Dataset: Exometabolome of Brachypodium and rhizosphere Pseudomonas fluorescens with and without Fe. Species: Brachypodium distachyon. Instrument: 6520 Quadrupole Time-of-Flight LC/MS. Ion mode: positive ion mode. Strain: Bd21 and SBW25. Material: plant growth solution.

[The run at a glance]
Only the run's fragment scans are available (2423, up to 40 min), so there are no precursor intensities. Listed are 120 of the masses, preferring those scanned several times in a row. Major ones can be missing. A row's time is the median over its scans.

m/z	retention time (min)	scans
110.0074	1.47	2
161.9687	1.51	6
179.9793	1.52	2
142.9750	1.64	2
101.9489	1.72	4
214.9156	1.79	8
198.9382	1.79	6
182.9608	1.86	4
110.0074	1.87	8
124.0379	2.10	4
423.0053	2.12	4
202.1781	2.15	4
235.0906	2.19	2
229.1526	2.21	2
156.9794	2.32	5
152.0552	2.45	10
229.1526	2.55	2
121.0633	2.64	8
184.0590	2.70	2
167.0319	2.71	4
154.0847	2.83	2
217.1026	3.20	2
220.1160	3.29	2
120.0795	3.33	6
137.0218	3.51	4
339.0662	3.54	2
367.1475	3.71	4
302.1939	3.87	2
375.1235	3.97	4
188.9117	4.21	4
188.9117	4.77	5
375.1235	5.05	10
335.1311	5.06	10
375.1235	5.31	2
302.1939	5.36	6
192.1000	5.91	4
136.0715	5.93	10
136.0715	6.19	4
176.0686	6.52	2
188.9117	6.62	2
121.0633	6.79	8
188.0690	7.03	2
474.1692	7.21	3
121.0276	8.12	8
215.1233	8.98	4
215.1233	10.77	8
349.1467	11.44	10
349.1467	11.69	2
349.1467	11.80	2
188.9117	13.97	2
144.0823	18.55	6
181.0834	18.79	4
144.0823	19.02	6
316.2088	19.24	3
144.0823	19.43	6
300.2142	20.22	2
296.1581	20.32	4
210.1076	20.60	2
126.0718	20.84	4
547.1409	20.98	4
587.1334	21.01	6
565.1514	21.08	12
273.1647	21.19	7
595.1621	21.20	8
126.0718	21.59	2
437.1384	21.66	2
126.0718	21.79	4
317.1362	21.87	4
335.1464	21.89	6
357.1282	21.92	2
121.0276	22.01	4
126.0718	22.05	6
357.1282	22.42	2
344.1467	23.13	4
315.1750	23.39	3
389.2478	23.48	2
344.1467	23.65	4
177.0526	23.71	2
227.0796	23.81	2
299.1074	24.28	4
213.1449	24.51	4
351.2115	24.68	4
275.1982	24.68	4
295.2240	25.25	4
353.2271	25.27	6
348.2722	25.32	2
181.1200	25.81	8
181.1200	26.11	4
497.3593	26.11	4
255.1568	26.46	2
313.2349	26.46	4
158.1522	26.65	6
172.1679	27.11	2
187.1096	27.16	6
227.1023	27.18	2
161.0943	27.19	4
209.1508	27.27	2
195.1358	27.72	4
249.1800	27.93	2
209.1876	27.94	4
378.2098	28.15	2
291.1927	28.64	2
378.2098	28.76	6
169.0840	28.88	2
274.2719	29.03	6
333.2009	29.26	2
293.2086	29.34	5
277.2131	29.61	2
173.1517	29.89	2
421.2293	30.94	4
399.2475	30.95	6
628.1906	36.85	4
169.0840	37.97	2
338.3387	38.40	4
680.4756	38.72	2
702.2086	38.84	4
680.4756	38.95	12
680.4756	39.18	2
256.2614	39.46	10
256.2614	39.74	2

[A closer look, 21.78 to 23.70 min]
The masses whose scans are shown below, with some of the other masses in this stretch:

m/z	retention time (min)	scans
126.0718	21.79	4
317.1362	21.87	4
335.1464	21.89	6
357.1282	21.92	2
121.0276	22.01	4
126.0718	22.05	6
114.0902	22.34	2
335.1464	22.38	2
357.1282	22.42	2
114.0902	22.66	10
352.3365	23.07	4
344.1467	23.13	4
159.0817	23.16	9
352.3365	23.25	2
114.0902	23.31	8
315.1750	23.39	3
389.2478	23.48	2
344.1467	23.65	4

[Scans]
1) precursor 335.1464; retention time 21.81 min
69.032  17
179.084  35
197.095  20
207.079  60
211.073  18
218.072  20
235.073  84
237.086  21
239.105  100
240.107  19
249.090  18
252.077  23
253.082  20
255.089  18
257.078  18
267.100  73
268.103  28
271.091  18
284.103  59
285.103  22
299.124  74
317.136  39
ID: Ion C18H23O6+, likely [M+H]+ of C18H22O6; structure open.
Candidates for C18H22O6 [M+H]+, with the chance of each: COc1cc(CCO)cc(-c2cc(CCO)cc(OC)c2O)c1O 42%; COc1cc(CCc2cc(CO)c(O)c(OC)c2)cc(CO)c1O 9%; COc1cc(C(C)O)cc(-c2cc(C(C)O)cc(OC)c2O)c1O 8%; none of these 41%
Peaks: 179.084: C14H11+; 197.095: C14H13O+; 207.079: C15H11O+; 218.072: C16H10O+•; 235.073: C16H11O2+; 239.105: C16H15O2+; 249.090: C17H13O2+; 252.077: C16H12O3+•; 253.082: C16H13O3+; 257.078: C15H13O4+; 267.100: C17H15O3+; 284.103: C17H16O4+•; 299.124: C18H19O4+ loss of 2 H2O; 317.136: C18H21O5+ loss of H2O

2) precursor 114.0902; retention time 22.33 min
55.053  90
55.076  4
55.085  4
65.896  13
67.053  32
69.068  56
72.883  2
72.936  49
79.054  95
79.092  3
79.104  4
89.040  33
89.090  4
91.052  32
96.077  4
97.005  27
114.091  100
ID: Composition C6H12NO+; not identified further.
Peaks: 55.053: C4H7+ loss of C2H5NO; 67.053: C5H7+ loss of CH5NO; 79.054: C6H7+ loss of H2O + NH3; 114.091: C6H12NO+ precursor

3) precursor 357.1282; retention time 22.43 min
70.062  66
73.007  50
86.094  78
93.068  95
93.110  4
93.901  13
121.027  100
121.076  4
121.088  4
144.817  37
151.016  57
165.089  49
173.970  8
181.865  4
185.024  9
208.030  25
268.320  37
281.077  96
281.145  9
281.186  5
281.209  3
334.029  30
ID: Ion formula probably C18H22NaO6+.

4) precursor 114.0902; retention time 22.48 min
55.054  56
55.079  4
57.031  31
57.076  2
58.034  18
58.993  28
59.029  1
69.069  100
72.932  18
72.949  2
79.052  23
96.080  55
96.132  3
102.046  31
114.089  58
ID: Ion C6H12NO+, likely [M+H]+ of C6H11NO; structure open.
Peaks: 55.054: C4H7+ loss of C2H5NO; 69.069: C5H9+ loss of CH3NO; 96.080: C6H10N+ loss of H2O; 114.089: C6H12NO+ precursor

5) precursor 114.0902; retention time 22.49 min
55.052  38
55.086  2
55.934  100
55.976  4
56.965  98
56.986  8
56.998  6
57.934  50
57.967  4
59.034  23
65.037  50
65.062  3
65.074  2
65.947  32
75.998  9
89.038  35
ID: Ion formula probably C6H12NO+. A better scan would help confirm this. Much of the strong signal is not assigned to this ion.

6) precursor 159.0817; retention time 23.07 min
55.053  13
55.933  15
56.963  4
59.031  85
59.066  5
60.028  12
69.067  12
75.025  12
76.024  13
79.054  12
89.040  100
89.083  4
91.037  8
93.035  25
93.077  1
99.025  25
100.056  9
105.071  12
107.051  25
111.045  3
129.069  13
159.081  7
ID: Small ions: 79.054 C6H7+.

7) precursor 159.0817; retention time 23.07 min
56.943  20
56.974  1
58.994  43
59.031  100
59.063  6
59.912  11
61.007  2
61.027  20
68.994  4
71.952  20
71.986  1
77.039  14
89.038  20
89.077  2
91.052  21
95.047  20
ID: Small ions: 89.038 C7H5+, 77.039 C6H5+.

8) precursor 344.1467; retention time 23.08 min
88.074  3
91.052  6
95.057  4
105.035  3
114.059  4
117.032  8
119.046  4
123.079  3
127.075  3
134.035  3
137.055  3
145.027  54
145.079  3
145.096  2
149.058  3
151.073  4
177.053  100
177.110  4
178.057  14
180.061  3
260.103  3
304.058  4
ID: [M+H]+ of C19H21NO5. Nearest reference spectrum n-feruloyl-3-methoxytyramine, COc1cc(C=CC(O)=NCCc2ccc(O)c(OC)c2)ccc1O; the fit is partial, so an isomer is as likely.
Peaks: 117.032: C8H5O+; 145.027: C9H5O2+; 149.058: C9H9O2+; 151.073: C9H11O2+; 177.053: C10H9O3+

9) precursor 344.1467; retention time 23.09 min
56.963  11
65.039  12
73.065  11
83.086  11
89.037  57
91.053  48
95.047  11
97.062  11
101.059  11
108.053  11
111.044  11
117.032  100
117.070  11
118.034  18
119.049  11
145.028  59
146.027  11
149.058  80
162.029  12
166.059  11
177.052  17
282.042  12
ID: Composition C19H22NO5+; not identified further. Class: Cinnamic acids and derivatives.
Peaks: 65.039: C5H5+; 73.065: C4H9O+; 83.086: C6H11+; 89.037: C7H5+; 91.053: C7H7+; 101.059: C5H9O2+; 111.044: C6H7O2+; 117.032: C8H5O+; 119.049: C8H7O+; 145.028: C9H5O2+; 149.058: C9H9O2+; 162.029: C9H6O3+•; 177.052: C10H9O3+

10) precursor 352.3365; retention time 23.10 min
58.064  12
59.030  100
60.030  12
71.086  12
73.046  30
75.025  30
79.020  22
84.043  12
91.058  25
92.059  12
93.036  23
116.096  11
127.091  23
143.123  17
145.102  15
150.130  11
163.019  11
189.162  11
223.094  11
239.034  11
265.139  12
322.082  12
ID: Small ions: 84.043 C4H6NO+, 58.064 C3H8N+.

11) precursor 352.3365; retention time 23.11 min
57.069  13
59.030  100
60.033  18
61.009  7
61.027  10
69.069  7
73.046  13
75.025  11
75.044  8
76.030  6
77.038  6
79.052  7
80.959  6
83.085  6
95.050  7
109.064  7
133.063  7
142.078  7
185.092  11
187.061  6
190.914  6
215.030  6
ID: Small ions: 83.085 C6H11+, 77.038 C6H5+, 75.044 C3H7O2+, 69.069 C5H9+, 57.069 C4H9+.

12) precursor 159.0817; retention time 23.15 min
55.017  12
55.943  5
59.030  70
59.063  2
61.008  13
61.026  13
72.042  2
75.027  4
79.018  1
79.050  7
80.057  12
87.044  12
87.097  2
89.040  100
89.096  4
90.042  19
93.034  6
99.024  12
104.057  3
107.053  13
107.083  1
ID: Small ions: 55.017 C3H3O+.

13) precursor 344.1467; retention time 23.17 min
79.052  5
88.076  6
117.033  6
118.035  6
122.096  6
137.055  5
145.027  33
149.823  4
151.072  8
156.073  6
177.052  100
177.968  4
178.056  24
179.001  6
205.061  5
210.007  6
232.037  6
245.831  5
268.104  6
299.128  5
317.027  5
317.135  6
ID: Composition C19H22NO5+; not identified further. Class: Cinnamic acids and derivatives.
Peaks: 88.076: C4H10NO+; 117.033: C8H5O+; 122.096: C8H12N+; 145.027: C9H5O2+; 177.052: C10H9O3+; 317.135: C18H21O5+ loss of HCN

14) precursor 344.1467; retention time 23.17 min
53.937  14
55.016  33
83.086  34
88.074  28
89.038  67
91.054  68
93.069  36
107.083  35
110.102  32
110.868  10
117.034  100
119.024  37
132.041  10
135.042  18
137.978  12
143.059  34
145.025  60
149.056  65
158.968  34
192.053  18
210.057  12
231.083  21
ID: Composition C19H22NO5+; not identified further.

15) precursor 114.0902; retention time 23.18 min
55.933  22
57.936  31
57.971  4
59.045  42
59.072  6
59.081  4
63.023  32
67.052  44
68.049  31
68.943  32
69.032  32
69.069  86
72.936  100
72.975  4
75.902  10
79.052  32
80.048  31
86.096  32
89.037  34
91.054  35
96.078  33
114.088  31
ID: Ion C6H12NO+, likely [M+H]+ of C6H11NO; structure open. Much of the strong signal is not assigned to this ion.

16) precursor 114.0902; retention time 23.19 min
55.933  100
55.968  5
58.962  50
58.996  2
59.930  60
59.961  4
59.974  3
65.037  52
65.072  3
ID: Ion formula probably C6H12NO+. Much of the strong signal is not assigned to this ion.

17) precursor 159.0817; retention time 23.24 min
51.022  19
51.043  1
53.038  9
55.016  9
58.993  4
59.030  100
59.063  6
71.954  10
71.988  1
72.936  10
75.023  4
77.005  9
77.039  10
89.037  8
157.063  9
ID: Small ions: 53.038 C4H5+.

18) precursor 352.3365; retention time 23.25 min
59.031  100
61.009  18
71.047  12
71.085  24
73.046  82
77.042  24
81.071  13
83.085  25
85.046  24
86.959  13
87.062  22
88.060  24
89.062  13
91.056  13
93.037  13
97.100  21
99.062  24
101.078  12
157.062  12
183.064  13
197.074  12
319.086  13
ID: Small ions: 97.100 C7H13+, 83.085 C6H11+, 71.085 C5H11+.

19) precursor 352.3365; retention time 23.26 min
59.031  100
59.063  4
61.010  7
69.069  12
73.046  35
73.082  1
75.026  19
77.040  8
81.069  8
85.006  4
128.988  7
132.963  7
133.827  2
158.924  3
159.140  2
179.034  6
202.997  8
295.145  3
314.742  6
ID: Small ions: 81.069 C6H9+, 69.069 C5H9+.

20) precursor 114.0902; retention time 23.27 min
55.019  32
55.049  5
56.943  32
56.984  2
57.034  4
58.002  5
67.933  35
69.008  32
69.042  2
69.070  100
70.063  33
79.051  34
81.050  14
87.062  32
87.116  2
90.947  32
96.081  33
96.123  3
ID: Ion C6H12NO+, likely [M+H]+ of C6H11NO; structure open.

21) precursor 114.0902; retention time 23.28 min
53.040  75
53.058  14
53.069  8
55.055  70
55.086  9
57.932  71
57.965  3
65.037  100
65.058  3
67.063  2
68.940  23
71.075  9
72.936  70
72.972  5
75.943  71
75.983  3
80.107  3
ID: Composition C6H12NO+; not identified further. Much of the strong signal is not assigned to this ion.

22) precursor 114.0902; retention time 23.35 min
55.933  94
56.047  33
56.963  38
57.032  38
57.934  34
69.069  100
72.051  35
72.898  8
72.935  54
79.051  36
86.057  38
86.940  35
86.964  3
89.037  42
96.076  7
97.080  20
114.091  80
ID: Ion formula probably C6H12NO+. Much of the strong signal is not assigned to this ion.

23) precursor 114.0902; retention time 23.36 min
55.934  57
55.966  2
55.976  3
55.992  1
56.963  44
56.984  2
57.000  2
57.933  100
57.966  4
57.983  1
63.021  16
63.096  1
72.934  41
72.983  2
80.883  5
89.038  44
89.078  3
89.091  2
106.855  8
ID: Ion formula probably C6H12NO+. A better scan would help confirm this. Much of the strong signal is not assigned to this ion.

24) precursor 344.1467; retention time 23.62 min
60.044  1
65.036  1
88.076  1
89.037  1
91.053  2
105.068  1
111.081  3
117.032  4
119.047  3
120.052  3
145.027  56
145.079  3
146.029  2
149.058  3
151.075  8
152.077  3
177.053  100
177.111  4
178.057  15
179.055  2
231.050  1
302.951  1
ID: Neutral formula C19H21NO5 ([M+H]+); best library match n-feruloyl-3-methoxytyramine, SMILES COc1cc(C=CC(O)=NCCc2ccc(O)c(OC)c2)ccc1O.
Peaks: 117.032: C8H5O+; 119.047: C8H7O+; 145.027: C9H5O2+; 149.058: C9H9O2+; 151.075: C9H11O2+; 177.053: C10H9O3+

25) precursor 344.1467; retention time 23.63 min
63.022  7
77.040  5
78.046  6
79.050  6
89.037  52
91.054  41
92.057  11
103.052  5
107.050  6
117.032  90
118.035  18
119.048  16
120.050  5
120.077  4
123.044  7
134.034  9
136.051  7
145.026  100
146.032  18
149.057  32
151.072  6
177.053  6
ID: Composition C19H22NO5+; not identified further.
Peaks: 63.022: C5H3+; 89.037: C7H5+; 91.054: C7H7+; 117.032: C8H5O+; 119.048: C8H7O+; 123.044: C7H7O2+; 145.026: C9H5O2+; 177.053: C10H9O3+

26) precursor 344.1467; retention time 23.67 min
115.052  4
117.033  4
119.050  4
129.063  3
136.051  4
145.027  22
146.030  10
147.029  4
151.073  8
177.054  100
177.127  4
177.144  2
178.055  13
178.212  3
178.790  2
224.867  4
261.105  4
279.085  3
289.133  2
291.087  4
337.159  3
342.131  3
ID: C19H21NO5, [M+H]+: n-feruloyl-3-methoxytyramine or an isomer (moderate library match). COc1cc(C=CC(O)=NCCc2ccc(O)c(OC)c2)ccc1O.
Peaks: 117.033: C8H5O+; 145.027: C9H5O2+; 151.073: C9H11O2+; 177.054: C10H9O3+

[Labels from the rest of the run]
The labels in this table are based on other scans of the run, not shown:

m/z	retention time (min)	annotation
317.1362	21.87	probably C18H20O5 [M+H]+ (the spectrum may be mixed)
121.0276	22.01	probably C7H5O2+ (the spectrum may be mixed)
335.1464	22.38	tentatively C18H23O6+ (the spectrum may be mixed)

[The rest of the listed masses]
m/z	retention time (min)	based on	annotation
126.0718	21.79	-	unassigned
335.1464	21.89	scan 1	probably C18H22O6 [M+H]+
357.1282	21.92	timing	probably [M+Na]+ of the molecule that gives 335.1464 (C18H22O6)
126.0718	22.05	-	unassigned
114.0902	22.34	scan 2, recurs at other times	C6H12NO+ (perhaps background, or a peak's tail)
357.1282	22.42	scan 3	tentatively C18H22NaO6+
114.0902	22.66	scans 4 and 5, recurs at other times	probably C6H11NO [M+H]+ (perhaps background, or a peak's tail)
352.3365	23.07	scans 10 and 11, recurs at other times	unassigned (perhaps background, or a peak's tail)
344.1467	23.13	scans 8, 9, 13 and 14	tentatively n-feruloyl-3-methoxytyramine or an isomer, C19H21NO5 [M+H]+
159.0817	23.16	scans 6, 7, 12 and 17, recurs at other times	unassigned (perhaps background, or a peak's tail)
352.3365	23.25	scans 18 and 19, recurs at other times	unassigned (perhaps background, or a peak's tail)
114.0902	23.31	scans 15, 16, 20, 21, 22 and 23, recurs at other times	probably C6H11NO [M+H]+ (the spectrum may be mixed) (perhaps background, or a peak's tail)
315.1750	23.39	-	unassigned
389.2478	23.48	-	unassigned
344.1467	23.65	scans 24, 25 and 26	putatively n-feruloyl-3-methoxytyramine, C19H21NO5 [M+H]+

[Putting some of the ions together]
- At 21.89 min, 2 masses probably come from one molecule, C18H22O6: 335.1464 [M+H]+ and 357.1282 [M+Na]+.